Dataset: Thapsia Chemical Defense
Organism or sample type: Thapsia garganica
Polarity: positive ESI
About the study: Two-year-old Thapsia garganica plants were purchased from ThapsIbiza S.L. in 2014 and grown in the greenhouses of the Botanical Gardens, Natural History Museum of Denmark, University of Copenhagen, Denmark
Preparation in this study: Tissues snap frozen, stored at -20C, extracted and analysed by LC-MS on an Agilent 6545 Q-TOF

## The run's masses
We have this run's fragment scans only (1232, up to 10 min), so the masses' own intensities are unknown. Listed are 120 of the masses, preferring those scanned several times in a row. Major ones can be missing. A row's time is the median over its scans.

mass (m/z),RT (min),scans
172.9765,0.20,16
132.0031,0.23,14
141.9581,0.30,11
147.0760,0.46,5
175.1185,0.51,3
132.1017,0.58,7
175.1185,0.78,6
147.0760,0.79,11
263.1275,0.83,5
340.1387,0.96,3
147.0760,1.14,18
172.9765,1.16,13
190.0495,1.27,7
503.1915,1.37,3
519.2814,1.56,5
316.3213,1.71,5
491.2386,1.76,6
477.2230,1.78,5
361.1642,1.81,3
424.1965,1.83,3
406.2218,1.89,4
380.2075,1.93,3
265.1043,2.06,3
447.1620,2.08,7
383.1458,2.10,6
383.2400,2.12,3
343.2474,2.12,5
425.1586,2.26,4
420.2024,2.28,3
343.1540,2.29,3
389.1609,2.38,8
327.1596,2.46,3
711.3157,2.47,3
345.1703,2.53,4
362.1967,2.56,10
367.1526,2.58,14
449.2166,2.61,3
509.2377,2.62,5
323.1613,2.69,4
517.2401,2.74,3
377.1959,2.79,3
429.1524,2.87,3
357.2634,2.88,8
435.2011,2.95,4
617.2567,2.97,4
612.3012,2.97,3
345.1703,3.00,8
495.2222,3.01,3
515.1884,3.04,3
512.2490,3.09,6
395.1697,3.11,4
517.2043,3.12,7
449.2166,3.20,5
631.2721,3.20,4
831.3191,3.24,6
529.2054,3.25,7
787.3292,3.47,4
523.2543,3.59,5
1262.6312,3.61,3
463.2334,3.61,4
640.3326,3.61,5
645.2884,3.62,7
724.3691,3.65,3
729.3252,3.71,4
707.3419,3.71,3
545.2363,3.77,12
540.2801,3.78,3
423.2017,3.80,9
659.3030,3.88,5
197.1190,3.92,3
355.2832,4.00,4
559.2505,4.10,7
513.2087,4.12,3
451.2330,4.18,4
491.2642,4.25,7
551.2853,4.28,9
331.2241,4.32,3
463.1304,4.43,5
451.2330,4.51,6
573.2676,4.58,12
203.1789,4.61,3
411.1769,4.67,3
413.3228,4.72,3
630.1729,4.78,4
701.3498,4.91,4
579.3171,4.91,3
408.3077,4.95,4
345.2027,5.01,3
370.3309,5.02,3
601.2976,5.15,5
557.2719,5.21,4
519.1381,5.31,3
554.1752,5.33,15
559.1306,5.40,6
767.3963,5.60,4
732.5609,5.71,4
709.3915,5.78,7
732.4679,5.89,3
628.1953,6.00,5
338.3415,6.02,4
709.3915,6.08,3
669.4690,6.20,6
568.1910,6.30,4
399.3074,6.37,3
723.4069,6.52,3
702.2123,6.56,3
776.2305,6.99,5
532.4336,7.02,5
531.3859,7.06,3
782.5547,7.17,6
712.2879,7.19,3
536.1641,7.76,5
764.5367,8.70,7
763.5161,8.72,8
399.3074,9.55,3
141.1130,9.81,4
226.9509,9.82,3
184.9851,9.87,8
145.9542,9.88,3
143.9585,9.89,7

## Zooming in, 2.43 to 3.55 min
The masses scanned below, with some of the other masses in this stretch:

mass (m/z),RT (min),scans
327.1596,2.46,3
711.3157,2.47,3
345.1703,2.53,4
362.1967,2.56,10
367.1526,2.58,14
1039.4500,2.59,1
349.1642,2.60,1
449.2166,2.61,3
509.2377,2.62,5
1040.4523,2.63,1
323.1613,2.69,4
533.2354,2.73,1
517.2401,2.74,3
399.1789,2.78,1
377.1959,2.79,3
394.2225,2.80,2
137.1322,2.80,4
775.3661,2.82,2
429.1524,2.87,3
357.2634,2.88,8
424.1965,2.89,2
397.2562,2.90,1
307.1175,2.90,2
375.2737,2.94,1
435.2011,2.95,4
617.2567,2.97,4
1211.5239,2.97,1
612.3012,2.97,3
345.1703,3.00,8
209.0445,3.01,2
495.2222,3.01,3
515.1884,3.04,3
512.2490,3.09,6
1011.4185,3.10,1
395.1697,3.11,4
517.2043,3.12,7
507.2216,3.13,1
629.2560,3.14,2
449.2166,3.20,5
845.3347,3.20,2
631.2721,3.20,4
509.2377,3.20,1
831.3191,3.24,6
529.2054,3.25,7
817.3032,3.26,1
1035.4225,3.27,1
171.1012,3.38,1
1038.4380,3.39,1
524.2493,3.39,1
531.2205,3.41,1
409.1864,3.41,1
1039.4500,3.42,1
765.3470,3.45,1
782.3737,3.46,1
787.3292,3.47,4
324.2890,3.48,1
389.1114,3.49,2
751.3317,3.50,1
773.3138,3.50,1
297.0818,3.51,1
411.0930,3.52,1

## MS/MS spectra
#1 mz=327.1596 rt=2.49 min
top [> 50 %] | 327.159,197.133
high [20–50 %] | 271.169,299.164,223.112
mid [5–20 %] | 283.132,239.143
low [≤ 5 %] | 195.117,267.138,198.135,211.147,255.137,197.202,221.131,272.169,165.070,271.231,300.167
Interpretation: Tentative composition C20H23O4+.
Annotated peaks: 327.159 C20H23O4+ (precursor) | 299.164 C19H23O3+ (loss of CO) | 283.132 C18H19O3+ (loss of C2H4O) | 271.169 C18H23O2+ (loss of C2O2) | 239.143 C17H19O+ (loss of C3H4O3) | 223.112 C16H15O+ (loss of C4H8O3) | 197.133 C15H17+ (loss of C5H6O4) | 195.117 C15H15+ (loss of C5H8O4)

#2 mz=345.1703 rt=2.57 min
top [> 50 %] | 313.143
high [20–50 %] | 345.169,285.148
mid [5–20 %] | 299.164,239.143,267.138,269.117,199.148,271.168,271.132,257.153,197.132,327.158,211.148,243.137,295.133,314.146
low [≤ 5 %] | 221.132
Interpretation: Tentative composition C20H25O5+.
Annotated peaks: 345.169 C20H25O5+ (precursor) | 327.158 C20H23O4+ (loss of H2O) | 313.143 C19H21O4+ (loss of CH4O) | 299.164 C19H23O3+ (loss of CH2O2) | 295.133 C19H19O3+ | 285.148 C18H21O3+ (loss of C2H4O2) | 271.168 C18H23O2+ (loss of C2H2O3) | 271.132 C17H19O3+ (loss of C3H6O2) | 269.117 C17H17O3+ (loss of C3H8O2) | 267.138 C18H19O2+ (loss of C2H6O3) | 257.153 C17H21O2+ (loss of C3H4O3) | 243.137 C16H19O2+ (loss of C4H6O3) | 239.143 C17H19O+ (loss of C3H6O4) | 211.148 C16H19+ (loss of C4H6O5) | 199.148 C15H19+ (loss of C5H6O5) | 197.132 C15H17+ (loss of C5H8O5)

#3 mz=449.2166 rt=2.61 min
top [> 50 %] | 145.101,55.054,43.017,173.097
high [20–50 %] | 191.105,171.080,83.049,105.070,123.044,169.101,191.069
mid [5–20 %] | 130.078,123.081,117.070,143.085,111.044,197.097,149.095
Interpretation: Likely formula C24H32O8 ([M+H]+, ion C24H33O8+).
Annotated peaks: 191.105 C12H15O2+ | 191.069 C11H11O3+ | 173.097 C12H13O+ | 171.080 C12H11O+ | 169.101 C13H13+ | 149.095 C10H13O+ | 145.101 C11H13+ | 143.085 C11H11+ | 130.078 C10H10+• | 123.081 C8H11O+ | 123.044 C7H7O2+ | 117.070 C9H9+ | 111.044 C6H7O2+ | 105.070 C8H9+ | 83.049 C5H7O+ | 55.054 C4H7+ | 43.017 C2H3O+

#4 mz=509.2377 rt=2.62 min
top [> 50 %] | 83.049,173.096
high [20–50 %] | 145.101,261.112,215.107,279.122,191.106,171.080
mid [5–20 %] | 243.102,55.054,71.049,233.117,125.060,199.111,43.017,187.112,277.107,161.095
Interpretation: Tentative: Nortrilobolide (C26H36O10, [M+H]+), C1(C)=C2C(CC1OC(=O)C(C)=CC)C(C)(OC(C)=O)CC(OC(=O)CCC)C1(O)C2OC(=O)C1(C)O, or a close isomer. Compound class: Organic acids and derivatives > Carboxylic acids and derivatives.
Annotated peaks: 279.122 C15H19O5+ | 261.112 C15H17O4+ | 243.102 C15H15O3+ | 233.117 C14H17O3+ | 215.107 C14H15O2+ | 199.111 C14H15O+ | 191.106 C12H15O2+ | 187.112 C13H15O+ | 173.096 C12H13O+ | 171.080 C12H11O+ | 161.095 C11H13O+ | 145.101 C11H13+ | 125.060 C7H9O2+ | 83.049 C5H7O+

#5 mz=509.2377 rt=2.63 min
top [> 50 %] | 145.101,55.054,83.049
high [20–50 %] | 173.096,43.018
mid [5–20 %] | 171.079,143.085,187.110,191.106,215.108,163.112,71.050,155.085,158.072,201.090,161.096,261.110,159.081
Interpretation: Tentative: Nortrilobolide (C26H36O10, [M+H]+), CC=C(C)C(=O)OC1CC2C(=C1C)C1OC(=O)C(C)(O)C1(O)C(OC(=O)CCC)CC2(C)OC(C)=O, or a close isomer. (Organic acids and derivatives > Carboxylic acids and derivatives).
Annotated peaks: 261.110 C15H17O4+ | 215.108 C14H15O2+ | 201.090 C13H13O2+ | 191.106 C12H15O2+ | 187.110 C13H15O+ | 173.096 C12H13O+ | 171.079 C12H11O+ | 163.112 C11H15O+ | 161.096 C11H13O+ | 159.081 C11H11O+ | 158.072 C11H10O+• | 155.085 C12H11+ | 145.101 C11H13+ | 143.085 C11H11+ | 83.049 C5H7O+

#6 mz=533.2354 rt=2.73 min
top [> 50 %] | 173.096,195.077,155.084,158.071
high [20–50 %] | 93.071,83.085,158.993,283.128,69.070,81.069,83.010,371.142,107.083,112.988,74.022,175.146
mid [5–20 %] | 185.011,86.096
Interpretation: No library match. No formula scored well. Low-mass fragments fit 86.096 C5H12N+, 83.085 C6H11+, 81.069 C6H9+, 69.070 C5H9+. Often a marker: 86.096 (leucine or isoleucine immonium); isomers are possible.

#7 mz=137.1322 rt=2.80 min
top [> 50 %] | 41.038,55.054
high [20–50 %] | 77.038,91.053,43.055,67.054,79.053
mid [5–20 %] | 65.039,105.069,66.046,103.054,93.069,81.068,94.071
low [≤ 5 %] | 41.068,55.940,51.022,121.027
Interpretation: The ion is C10H17+.
Annotated peaks: 93.069 C7H9+ (loss of C3H8) | 79.053 C6H7+ (loss of C4H10) | 67.054 C5H7+ (loss of C5H10) | 65.039 C5H5+ (loss of C5H12) | 55.054 C4H7+ (loss of C6H10) | 43.055 C3H7+ (loss of C7H10) | 41.038 C3H5+ (loss of C7H12)

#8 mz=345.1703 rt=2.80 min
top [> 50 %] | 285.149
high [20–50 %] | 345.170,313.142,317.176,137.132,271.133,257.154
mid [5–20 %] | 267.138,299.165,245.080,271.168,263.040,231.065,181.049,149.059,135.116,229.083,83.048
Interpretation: The ion is C20H25O5+.
Annotated peaks: 345.170 C20H25O5+ (precursor) | 317.176 C19H25O4+ (loss of CO) | 313.142 C19H21O4+ (loss of CH4O) | 299.165 C19H23O3+ (loss of CH2O2) | 285.149 C18H21O3+ (loss of C2H4O2) | 271.168 C18H23O2+ (loss of C2H2O3) | 271.133 C17H19O3+ (loss of C3H6O2) | 267.138 C18H19O2+ (loss of C2H6O3) | 257.154 C17H21O2+ (loss of C3H4O3) | 245.080 C14H13O4+ (loss of C6H12O) | 231.065 C13H11O4+ (loss of C7H14O) | 181.049 C9H9O4+ (loss of C11H16O) | 149.059 C9H9O2+ (loss of C11H16O3) | 137.132 C10H17+ | 135.116 C10H15+ | 83.048 C5H7O+

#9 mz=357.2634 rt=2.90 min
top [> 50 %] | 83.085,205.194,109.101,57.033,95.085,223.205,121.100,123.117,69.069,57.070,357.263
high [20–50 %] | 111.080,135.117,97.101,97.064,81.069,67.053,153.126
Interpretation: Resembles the [M+H-H2O]+ spectrum of MG 16:1 (m/z 311.2581); the precursor differs by +CH2O2. Ion formula C20H37O5+. The scaffold is a hypothesis.
Annotated peaks: 357.263 C20H37O5+ (precursor) | 153.126 C10H17O+ | 135.117 C10H15+ | 123.117 C9H15+ | 121.100 C9H13+ | 111.080 C7H11O+ | 109.101 C8H13+ | 97.101 C7H13+ | 97.064 C6H9O+ | 95.085 C7H11+ | 83.085 C6H11+ | 81.069 C6H9+ | 69.069 C5H9+ | 67.053 C5H7+ | 57.070 C4H9+ | 57.033 C3H5O+

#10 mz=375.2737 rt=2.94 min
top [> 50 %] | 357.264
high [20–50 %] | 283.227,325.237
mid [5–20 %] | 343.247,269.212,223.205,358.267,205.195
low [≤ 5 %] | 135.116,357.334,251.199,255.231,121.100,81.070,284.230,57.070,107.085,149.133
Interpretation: Likely formula C20H38O6 ([M+H]+, ion C20H39O6+). Likely class: Glycerolipids.
Candidates for C20H38O6 [M+H]+, with the chance of each: COC(=O)CCCCCCCCCCCCCCC(=O)OCC(O)CO (in silico), p=20% | not listed, p=80%
Annotated peaks: 357.264 C20H37O5+ (loss of H2O) | 343.247 C19H35O5+ (loss of CH4O) | 325.237 C19H33O4+ | 283.227 C17H31O3+ (loss of C3H8O3) | 269.212 C16H29O3+ (loss of C4H10O3) | 223.205 C15H27O+ (loss of C5H12O5) | 205.195 C15H25+ | 135.116 C10H15+

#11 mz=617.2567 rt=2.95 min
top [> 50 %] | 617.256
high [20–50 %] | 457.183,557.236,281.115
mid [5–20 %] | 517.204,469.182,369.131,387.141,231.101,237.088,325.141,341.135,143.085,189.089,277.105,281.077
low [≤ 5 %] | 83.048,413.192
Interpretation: [M+Na]+ of C30H42O12, probably CC=C(C)C(=O)OC1C(C)=C2C(C1OC(=O)CCC)C(C)(OC(C)=O)CC(OC(=O)CCC)C1(O)C2OC(=O)C1(C)O.
Candidates for C30H42O12 [M+Na]+, with the chance of each: CC=C(C)C(=O)OC1C(C)=C2C(C1OC(=O)CCC)C(C)(OC(C)=O)CC(OC(=O)CCC)C1(O)C2OC(=O)C1(C)O, p=71% | not listed, p=29%
Annotated peaks: 617.256 C30H42NaO12+ (precursor) | 469.182 C24H30NaO8+ (loss of C6H12O4) | 281.077 C15H14NaO4+ | 237.088 C14H14NaO2+ | 231.101 C14H15O3+ | 143.085 C11H11+ | 83.048 C5H7O+ (piece *C(=O)C(C)=CC)

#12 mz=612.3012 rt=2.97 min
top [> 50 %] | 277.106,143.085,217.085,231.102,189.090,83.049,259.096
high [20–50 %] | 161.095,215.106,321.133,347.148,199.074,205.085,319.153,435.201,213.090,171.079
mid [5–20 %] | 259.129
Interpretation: Appears at about the same time as scan 11, and together they fit one molecule, C30H42O12, as [M+Na]+ there and [M+NH4]+ here. So this ion is probably C30H46NO12+.
Candidates for C30H42O12 [M+NH4]+, with the chance of each: CC=C(C)C(=O)OC1C(C)=C2C(C1OC(=O)CCC)C(C)(OC(C)=O)CC(OC(=O)CCC)C1(O)C2OC(=O)C1(C)O, p=43% | not listed, p=57%
Annotated peaks: 435.201 C23H31O8+ (loss of C7H15NO4) | 347.148 C19H23O6+ | 321.133 C17H21O6+ | 319.153 C18H23O5+ | 277.106 C15H17O5+ | 259.096 C15H15O4+ | 231.102 C14H15O3+ | 217.085 C13H13O3+ | 215.106 C14H15O2+ | 213.090 C14H13O2+ | 205.085 C12H13O3+ | 199.074 C13H11O2+ | 189.090 C12H13O2+ | 171.079 C12H11O+ | 161.095 C11H13O+ | 143.085 C11H11+ | 83.049 C5H7O+

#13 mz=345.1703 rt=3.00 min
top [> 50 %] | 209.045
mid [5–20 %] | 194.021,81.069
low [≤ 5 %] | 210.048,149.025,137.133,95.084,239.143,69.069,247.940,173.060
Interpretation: Likely formula C20H24O5 ([M+H]+, ion C20H25O5+). Likely class: Prenol lipids.
Candidates for C20H24O5 [M+H]+, with the chance of each: COc1c(OCC=C(C)CCC=C(C)C)c(=O)oc2cccc(O)c12, p=4% | COc1c(OCC=C(C)CCC=C(C)C)c(=O)oc2c(O)cccc12, p=4% | COc1c(OCC=C(C)CCC=C(C)C)c2c(O)cccc2oc1=O, p=4% | not listed, p=88%
Annotated peaks: 209.045 C10H9O5+ (loss of C10H16) | 194.021 C9H6O5+• | 81.069 C6H9+

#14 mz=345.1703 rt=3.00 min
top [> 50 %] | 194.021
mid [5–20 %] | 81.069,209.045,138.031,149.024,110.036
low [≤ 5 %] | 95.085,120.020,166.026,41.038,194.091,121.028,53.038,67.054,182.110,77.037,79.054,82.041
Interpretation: Likely formula C20H24O5 ([M+H]+, ion C20H25O5+). Likely class: Prenol lipids.
Annotated peaks: 209.045 C10H9O5+ (loss of C10H16) | 194.021 C9H6O5+• | 149.024 C8H5O3+ (loss of C12H20O2) | 95.085 C7H11+ | 81.069 C6H9+

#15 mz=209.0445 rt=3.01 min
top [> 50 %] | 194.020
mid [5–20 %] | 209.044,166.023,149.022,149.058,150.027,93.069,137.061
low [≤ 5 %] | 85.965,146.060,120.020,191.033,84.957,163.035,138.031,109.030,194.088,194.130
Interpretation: The ion is C10H9O5+. Possibly formed in the source.
Annotated peaks: 209.044 C10H9O5+ (precursor) | 194.020 C9H6O5+• | 93.069 C7H9+ (loss of C3O5)

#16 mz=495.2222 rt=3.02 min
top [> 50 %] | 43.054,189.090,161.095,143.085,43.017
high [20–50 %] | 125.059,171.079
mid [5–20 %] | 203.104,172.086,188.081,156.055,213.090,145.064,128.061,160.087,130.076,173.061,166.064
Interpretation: Tentative composition C25H35O10+.
Annotated peaks: 213.090 C14H13O2+ | 189.090 C12H13O2+ | 171.079 C12H11O+ | 161.095 C11H13O+ | 160.087 C11H12O+• | 156.055 C11H8O+• | 145.064 C10H9O+ | 143.085 C11H11+ | 128.061 C10H8+• | 125.059 C7H9O2+ | 43.054 C3H7+ | 43.017 C2H3O+

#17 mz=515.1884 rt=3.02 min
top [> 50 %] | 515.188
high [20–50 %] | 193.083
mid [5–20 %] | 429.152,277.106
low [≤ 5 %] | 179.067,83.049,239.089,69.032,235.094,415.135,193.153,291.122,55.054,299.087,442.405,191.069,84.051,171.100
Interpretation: Likely formula C25H32O10 ([M+Na]+, ion C25H32NaO10+).
Annotated peaks: 515.188 C25H32NaO10+ (precursor) | 239.089 C10H16NaO5+ | 235.094 C11H16NaO4+ | 193.083 C9H14NaO3+ | 179.067 C8H12NaO3+ | 83.049 C5H7O+ | 69.032 C4H5O+

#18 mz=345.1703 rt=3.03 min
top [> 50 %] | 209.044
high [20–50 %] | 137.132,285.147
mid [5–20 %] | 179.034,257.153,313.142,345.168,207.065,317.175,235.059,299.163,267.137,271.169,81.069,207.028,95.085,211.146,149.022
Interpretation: The ion is C20H25O5+.
Annotated peaks: 345.168 C20H25O5+ (precursor) | 317.175 C19H25O4+ (loss of CO) | 313.142 C19H21O4+ (loss of CH4O) | 299.163 C19H23O3+ (loss of CH2O2) | 285.147 C18H21O3+ (loss of C2H4O2) | 271.169 C18H23O2+ (loss of C2H2O3) | 267.137 C18H19O2+ (loss of C2H6O3) | 257.153 C17H21O2+ (loss of C3H4O3) | 235.059 C12H11O5+ (loss of C8H14) | 211.146 C16H19+ (loss of C4H6O5) | 209.044 C10H9O5+ (loss of C10H16) | 207.065 C11H11O4+ (loss of C9H14O) | 207.028 C10H7O5+ (loss of C10H18) | 179.034 C9H7O4+ (loss of C11H18O) | 149.022 C8H5O3+ (loss of C12H20O2) | 137.132 C10H17+ | 95.085 C7H11+ | 81.069 C6H9+

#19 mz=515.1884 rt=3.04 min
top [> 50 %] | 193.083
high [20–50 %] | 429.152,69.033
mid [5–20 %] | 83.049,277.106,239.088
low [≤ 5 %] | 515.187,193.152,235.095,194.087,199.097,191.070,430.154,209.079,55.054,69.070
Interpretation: Likely formula C25H32O10 ([M+Na]+, ion C25H32NaO10+).
Annotated peaks: 515.187 C25H32NaO10+ (precursor) | 277.106 C15H17O5+ | 239.088 C10H16NaO5+ | 193.083 C9H14NaO3+ | 83.049 C5H7O+ | 69.033 C4H5O+

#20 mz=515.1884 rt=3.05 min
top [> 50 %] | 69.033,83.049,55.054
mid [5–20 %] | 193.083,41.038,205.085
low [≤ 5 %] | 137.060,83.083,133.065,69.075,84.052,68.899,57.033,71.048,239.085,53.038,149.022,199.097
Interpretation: Likely formula C25H32O10 ([M+Na]+, ion C25H32NaO10+). A better scan would help confirm this.
Annotated peaks: 205.085 C12H13O3+ | 193.083 C9H14NaO3+ | 137.060 C8H9O2+ | 133.065 C9H9O+ | 83.049 C5H7O+ | 69.033 C4H5O+ | 55.054 C4H7+ | 41.038 C3H5+

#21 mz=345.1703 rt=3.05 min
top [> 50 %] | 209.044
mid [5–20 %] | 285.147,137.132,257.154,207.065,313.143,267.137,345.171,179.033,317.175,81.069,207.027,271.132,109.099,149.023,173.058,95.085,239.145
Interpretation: The ion is C20H25O5+.
Annotated peaks: 345.171 C20H25O5+ (precursor) | 317.175 C19H25O4+ (loss of CO) | 313.143 C19H21O4+ (loss of CH4O) | 285.147 C18H21O3+ (loss of C2H4O2) | 271.132 C17H19O3+ (loss of C3H6O2) | 267.137 C18H19O2+ (loss of C2H6O3) | 257.154 C17H21O2+ (loss of C3H4O3) | 209.044 C10H9O5+ (loss of C10H16) | 207.065 C11H11O4+ (loss of C9H14O) | 207.027 C10H7O5+ (loss of C10H18) | 179.033 C9H7O4+ (loss of C11H18O) | 173.058 C11H9O2+ (loss of C9H16O3) | 149.023 C8H5O3+ (loss of C12H20O2) | 137.132 C10H17+ | 95.085 C7H11+ | 81.069 C6H9+

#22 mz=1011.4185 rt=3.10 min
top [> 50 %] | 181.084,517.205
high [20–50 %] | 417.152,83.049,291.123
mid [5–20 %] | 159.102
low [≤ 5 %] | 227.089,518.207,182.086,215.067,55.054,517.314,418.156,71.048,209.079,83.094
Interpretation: The ion is C50H68NaO20+. Likely class: Benzodioxoles.
Annotated peaks: 291.123 C16H19O5+ | 227.089 C9H16NaO5+ | 181.084 C8H14NaO3+ | 159.102 C8H15O3+ | 83.049 C5H7O+

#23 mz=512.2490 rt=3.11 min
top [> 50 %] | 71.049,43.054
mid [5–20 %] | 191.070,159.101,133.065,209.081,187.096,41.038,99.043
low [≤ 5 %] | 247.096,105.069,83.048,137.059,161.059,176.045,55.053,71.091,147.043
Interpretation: Likely formula C25H34O10 ([M+NH4]+, ion C25H38NO10+). Likely class: Benzodioxoles.
Annotated peaks: 247.096 C14H15O4+ | 209.081 C11H13O4+ | 191.070 C11H11O3+ | 187.096 C9H15O4+ | 159.101 C8H15O3+ | 137.059 C8H9O2+ | 133.065 C9H9O+ | 105.069 C8H9+ | 99.043 C5H7O2+ | 83.048 C5H7O+ | 71.049 C4H7O+ | 43.054 C3H7+ | 41.038 C3H5+

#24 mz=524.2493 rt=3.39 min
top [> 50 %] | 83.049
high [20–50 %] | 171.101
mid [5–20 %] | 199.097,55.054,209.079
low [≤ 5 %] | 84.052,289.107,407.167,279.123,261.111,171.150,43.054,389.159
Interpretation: Likely formula C26H34O10 ([M+NH4]+, ion C26H38NO10+). Likely class: Benzodioxoles.
Candidates for C26H34O10 [M+NH4]+, with the chance of each: Neohelmanthicin A, CC=C(C)C(=O)OC(c1cc(OC)c2c(c1)OCO2)C(C)OC(=O)C(C)(O)C(C)OC(=O)C(C)=CC, p=42% | not listed, p=58%
Annotated peaks: 209.079 C11H13O4+ | 199.097 C10H15O4+ | 171.101 C9H15O3+ | 83.049 C5H7O+ | 55.054 C4H7+

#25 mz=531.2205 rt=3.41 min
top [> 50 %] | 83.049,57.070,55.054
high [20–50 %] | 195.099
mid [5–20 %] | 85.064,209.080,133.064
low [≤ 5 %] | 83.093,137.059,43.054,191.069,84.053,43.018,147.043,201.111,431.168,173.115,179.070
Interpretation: Tentatively CC=C(C)C(=O)OC(c1cc(OC)c2c(c1)OCO2)C(C)OC(=O)C(C)(O)C(C)OC(=O)CC(C)C or a related isomer (C26H36O10, [M+Na]+). Likely class: Benzodioxoles.
Candidates for C26H36O10 [M+Na]+, with the chance of each: CC=C(C)C(=O)OC(c1cc(OC)c2c(c1)OCO2)C(C)OC(=O)C(C)(O)C(C)OC(=O)CC(C)C, p=34% | CC=C(C)C(=O)OC(c1cc(OC)c2c(c1)OCO2)C(C)OC(=O)C(C)(O)C(C)OC(=O)C(C)CC, p=15% | COc1cc(C(OC(=O)C=C(C)C)C(C)OC(=O)C(C)(O)C(C)OC(=O)CC(C)C)cc2c1OCO2, p=5% | not listed, p=46%
Annotated peaks: 209.080 C11H13O4+ | 195.099 C9H16NaO3+ | 133.064 C9H9O+ | 85.064 C5H9O+ | 83.049 C5H7O+ | 57.070 C4H9+ | 55.054 C4H7+

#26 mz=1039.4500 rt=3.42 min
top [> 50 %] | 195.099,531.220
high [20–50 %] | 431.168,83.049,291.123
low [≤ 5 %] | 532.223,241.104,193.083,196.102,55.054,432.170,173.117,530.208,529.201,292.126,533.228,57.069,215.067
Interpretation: Elutes with scan 25, and together they fit one molecule, C26H36O10, as [M+Na]+ there and [2M+Na]+ here. That would make the ion C52H72NaO20+.
Annotated peaks: 291.123 C16H19O5+ | 241.104 C10H18NaO5+ | 195.099 C9H16NaO3+ | 83.049 C5H7O+

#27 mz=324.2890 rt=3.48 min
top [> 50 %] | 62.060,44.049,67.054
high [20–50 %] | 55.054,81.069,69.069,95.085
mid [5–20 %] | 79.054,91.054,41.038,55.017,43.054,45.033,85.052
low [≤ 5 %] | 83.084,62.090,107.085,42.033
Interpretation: [M+H]+ of NAE 18:2, C20H37NO2 (rule-based lipid annotation). The chain is known only by its carbons and double bonds.
Annotated peaks: 95.085 C7H11+ | 91.054 C7H7+ | 81.069 C6H9+ | 79.054 C6H7+ | 69.069 C5H9+ | 67.054 C5H7+ | 62.060 C2H8NO+ | 55.054 C4H7+ | 55.017 C3H3O+ | 45.033 C2H5O+ | 44.049 C2H6N+ | 43.054 C3H7+ | 41.038 C3H5+

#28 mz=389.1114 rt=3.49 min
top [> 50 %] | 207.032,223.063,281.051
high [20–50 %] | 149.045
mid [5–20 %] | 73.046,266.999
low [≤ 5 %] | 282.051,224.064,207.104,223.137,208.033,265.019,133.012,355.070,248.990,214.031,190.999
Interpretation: Likely siloxane background ion.

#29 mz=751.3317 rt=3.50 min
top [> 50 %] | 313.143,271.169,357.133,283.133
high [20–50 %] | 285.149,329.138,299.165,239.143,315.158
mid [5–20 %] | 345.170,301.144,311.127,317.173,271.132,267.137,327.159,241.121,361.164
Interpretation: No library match. Candidate ion formulas, none certain: C41H51O13+ 0.21.

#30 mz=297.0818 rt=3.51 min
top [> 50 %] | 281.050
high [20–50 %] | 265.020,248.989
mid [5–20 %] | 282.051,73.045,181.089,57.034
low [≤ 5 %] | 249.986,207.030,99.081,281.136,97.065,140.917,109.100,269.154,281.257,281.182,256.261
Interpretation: Likely siloxane background ion.

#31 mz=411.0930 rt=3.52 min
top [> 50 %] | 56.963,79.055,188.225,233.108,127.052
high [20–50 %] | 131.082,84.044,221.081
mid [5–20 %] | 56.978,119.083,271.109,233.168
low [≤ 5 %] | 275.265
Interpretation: Likely siloxane background ion. A better scan would help confirm this.

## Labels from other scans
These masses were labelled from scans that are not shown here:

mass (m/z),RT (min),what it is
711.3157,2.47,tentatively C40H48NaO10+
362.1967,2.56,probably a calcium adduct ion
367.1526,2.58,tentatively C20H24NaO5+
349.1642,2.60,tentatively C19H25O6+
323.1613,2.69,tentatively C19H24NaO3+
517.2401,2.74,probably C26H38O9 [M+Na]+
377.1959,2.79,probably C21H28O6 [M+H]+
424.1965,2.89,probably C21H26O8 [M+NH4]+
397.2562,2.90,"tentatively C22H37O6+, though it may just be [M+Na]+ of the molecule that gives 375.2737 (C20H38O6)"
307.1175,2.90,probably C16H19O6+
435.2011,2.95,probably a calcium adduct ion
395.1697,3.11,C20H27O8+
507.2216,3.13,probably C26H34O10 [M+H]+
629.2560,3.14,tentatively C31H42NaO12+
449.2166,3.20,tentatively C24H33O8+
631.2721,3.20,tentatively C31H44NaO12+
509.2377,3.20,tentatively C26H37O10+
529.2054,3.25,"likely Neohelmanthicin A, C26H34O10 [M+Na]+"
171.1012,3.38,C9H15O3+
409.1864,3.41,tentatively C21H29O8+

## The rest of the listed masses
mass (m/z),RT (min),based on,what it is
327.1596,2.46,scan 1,tentatively C20H23O4+
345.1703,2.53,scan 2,tentatively C20H25O5+
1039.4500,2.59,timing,probably [2M+Na]+ of the molecule that gives 509.2377 (tentatively Nortrilobolide or an isomer)
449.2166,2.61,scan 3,probably C24H32O8 [M+H]+
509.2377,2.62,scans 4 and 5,"tentatively Nortrilobolide or an isomer, C26H36O10 [M+H]+"
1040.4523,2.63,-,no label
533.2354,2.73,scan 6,no label
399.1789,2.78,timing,probably [M+Na]+ of the molecule that gives 377.1959 (C21H28O6)
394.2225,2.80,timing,probably [M+NH4]+ of the molecule that gives 377.1959 (C21H28O6)
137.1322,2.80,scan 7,C10H17+
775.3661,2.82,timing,probably [2M+Na]+ of the molecule that gives 377.1959 (C21H28O6)
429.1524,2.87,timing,probably [M+Na]+ of the molecule that gives 424.1965 (C21H26O8)
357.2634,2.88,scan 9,C20H37O5+
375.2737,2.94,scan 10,probably C20H38O6 [M+H]+
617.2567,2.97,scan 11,"likely CC=C(C)C(=O)OC1C(C)=C2C(C1OC(=O)CCC)C(C)(OC(C)=O)CC(OC(=O)CCC)C1(O)C2OC(=O)C1(C)O, C30H42O12 [M+Na]+"
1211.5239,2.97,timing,probably [2M+Na]+ of the molecule that gives 617.2567 (C30H42O12)
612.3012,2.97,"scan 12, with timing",probably [M+NH4]+ of the molecule that gives 617.2567 (C30H42O12)
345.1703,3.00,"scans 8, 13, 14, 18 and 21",probably C20H24O5 [M+H]+
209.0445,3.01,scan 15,C10H9O5+
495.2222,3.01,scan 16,tentatively C25H35O10+
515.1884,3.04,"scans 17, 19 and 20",probably C25H32O10 [M+Na]+
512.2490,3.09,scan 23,probably C25H34O10 [M+NH4]+
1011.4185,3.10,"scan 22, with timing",probably [2M+Na]+ of the molecule that gives 512.2490 (C25H34O10)
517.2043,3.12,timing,probably [M+Na]+ of the molecule that gives 512.2490 (C25H34O10)
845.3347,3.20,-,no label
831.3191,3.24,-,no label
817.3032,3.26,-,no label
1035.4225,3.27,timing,probably [2M+Na]+ of the molecule that gives 529.2054 (likely Neohelmanthicin A)
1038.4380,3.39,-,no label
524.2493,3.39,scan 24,probably C26H34O10 [M+NH4]+
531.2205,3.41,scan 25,"tentatively CC=C(C)C(=O)OC(c1cc(OC)c2c(c1)OCO2)C(C)OC(=O)C(C)(O)C(C)OC(=O)CC(C)C or an isomer, C26H36O10 [M+Na]+"
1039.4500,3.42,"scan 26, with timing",probably [2M+Na]+ of the molecule that gives 531.2205 (C26H36O10)
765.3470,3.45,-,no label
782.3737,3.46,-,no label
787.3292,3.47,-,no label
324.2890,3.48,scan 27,"NAE 18:2, C20H37NO2 [M+H]+"
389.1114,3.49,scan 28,probably a siloxane background ion
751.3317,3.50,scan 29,no label
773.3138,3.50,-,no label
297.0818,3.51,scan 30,probably a siloxane background ion
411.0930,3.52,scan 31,probably a siloxane background ion

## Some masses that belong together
- At 2.62 min, 2 masses probably come from one molecule, tentatively Nortrilobolide or an isomer (C26H36O10): 509.2377 [M+H]+ and 1039.4500 [2M+Na]+.
- At 2.79 min, 4 masses probably come from one molecule, C21H28O6: 377.1959 [M+H]+, 399.1789 [M+Na]+, 394.2225 [M+NH4]+ and 775.3661 [2M+Na]+.
- At 2.89 min, 2 masses probably come from one molecule, C21H26O8: 424.1965 [M+NH4]+ and 429.1524 [M+Na]+.
- At 2.97 min, 3 masses probably come from one molecule, likely CC=C(C)C(=O)OC1C(C)=C2C(C1OC(=O)CCC)C(C)(OC(C)=O)CC(OC(=O)CCC)C1(O)C2OC(=O)C1(C)O (C30H42O12): 617.2567 [M+Na]+, 612.3012 [M+NH4]+ and 1211.5239 [2M+Na]+.
- At 3.09 min, 3 masses probably come from one molecule, C25H34O10: 512.2490 [M+NH4]+, 517.2043 [M+Na]+ and 1011.4185 [2M+Na]+.
- At 3.25 min, 2 masses probably come from one molecule, likely Neohelmanthicin A (C26H34O10): 529.2054 [M+Na]+ and 1035.4225 [2M+Na]+.
- At 3.41 min, 2 masses probably come from one molecule, tentatively CC=C(C)C(=O)OC(c1cc(OC)c2c(c1)OCO2)C(C)OC(=O)C(C)(O)C(C)OC(=O)CC(C)C or an isomer (C26H36O10): 531.2205 [M+Na]+ and 1039.4500 [2M+Na]+.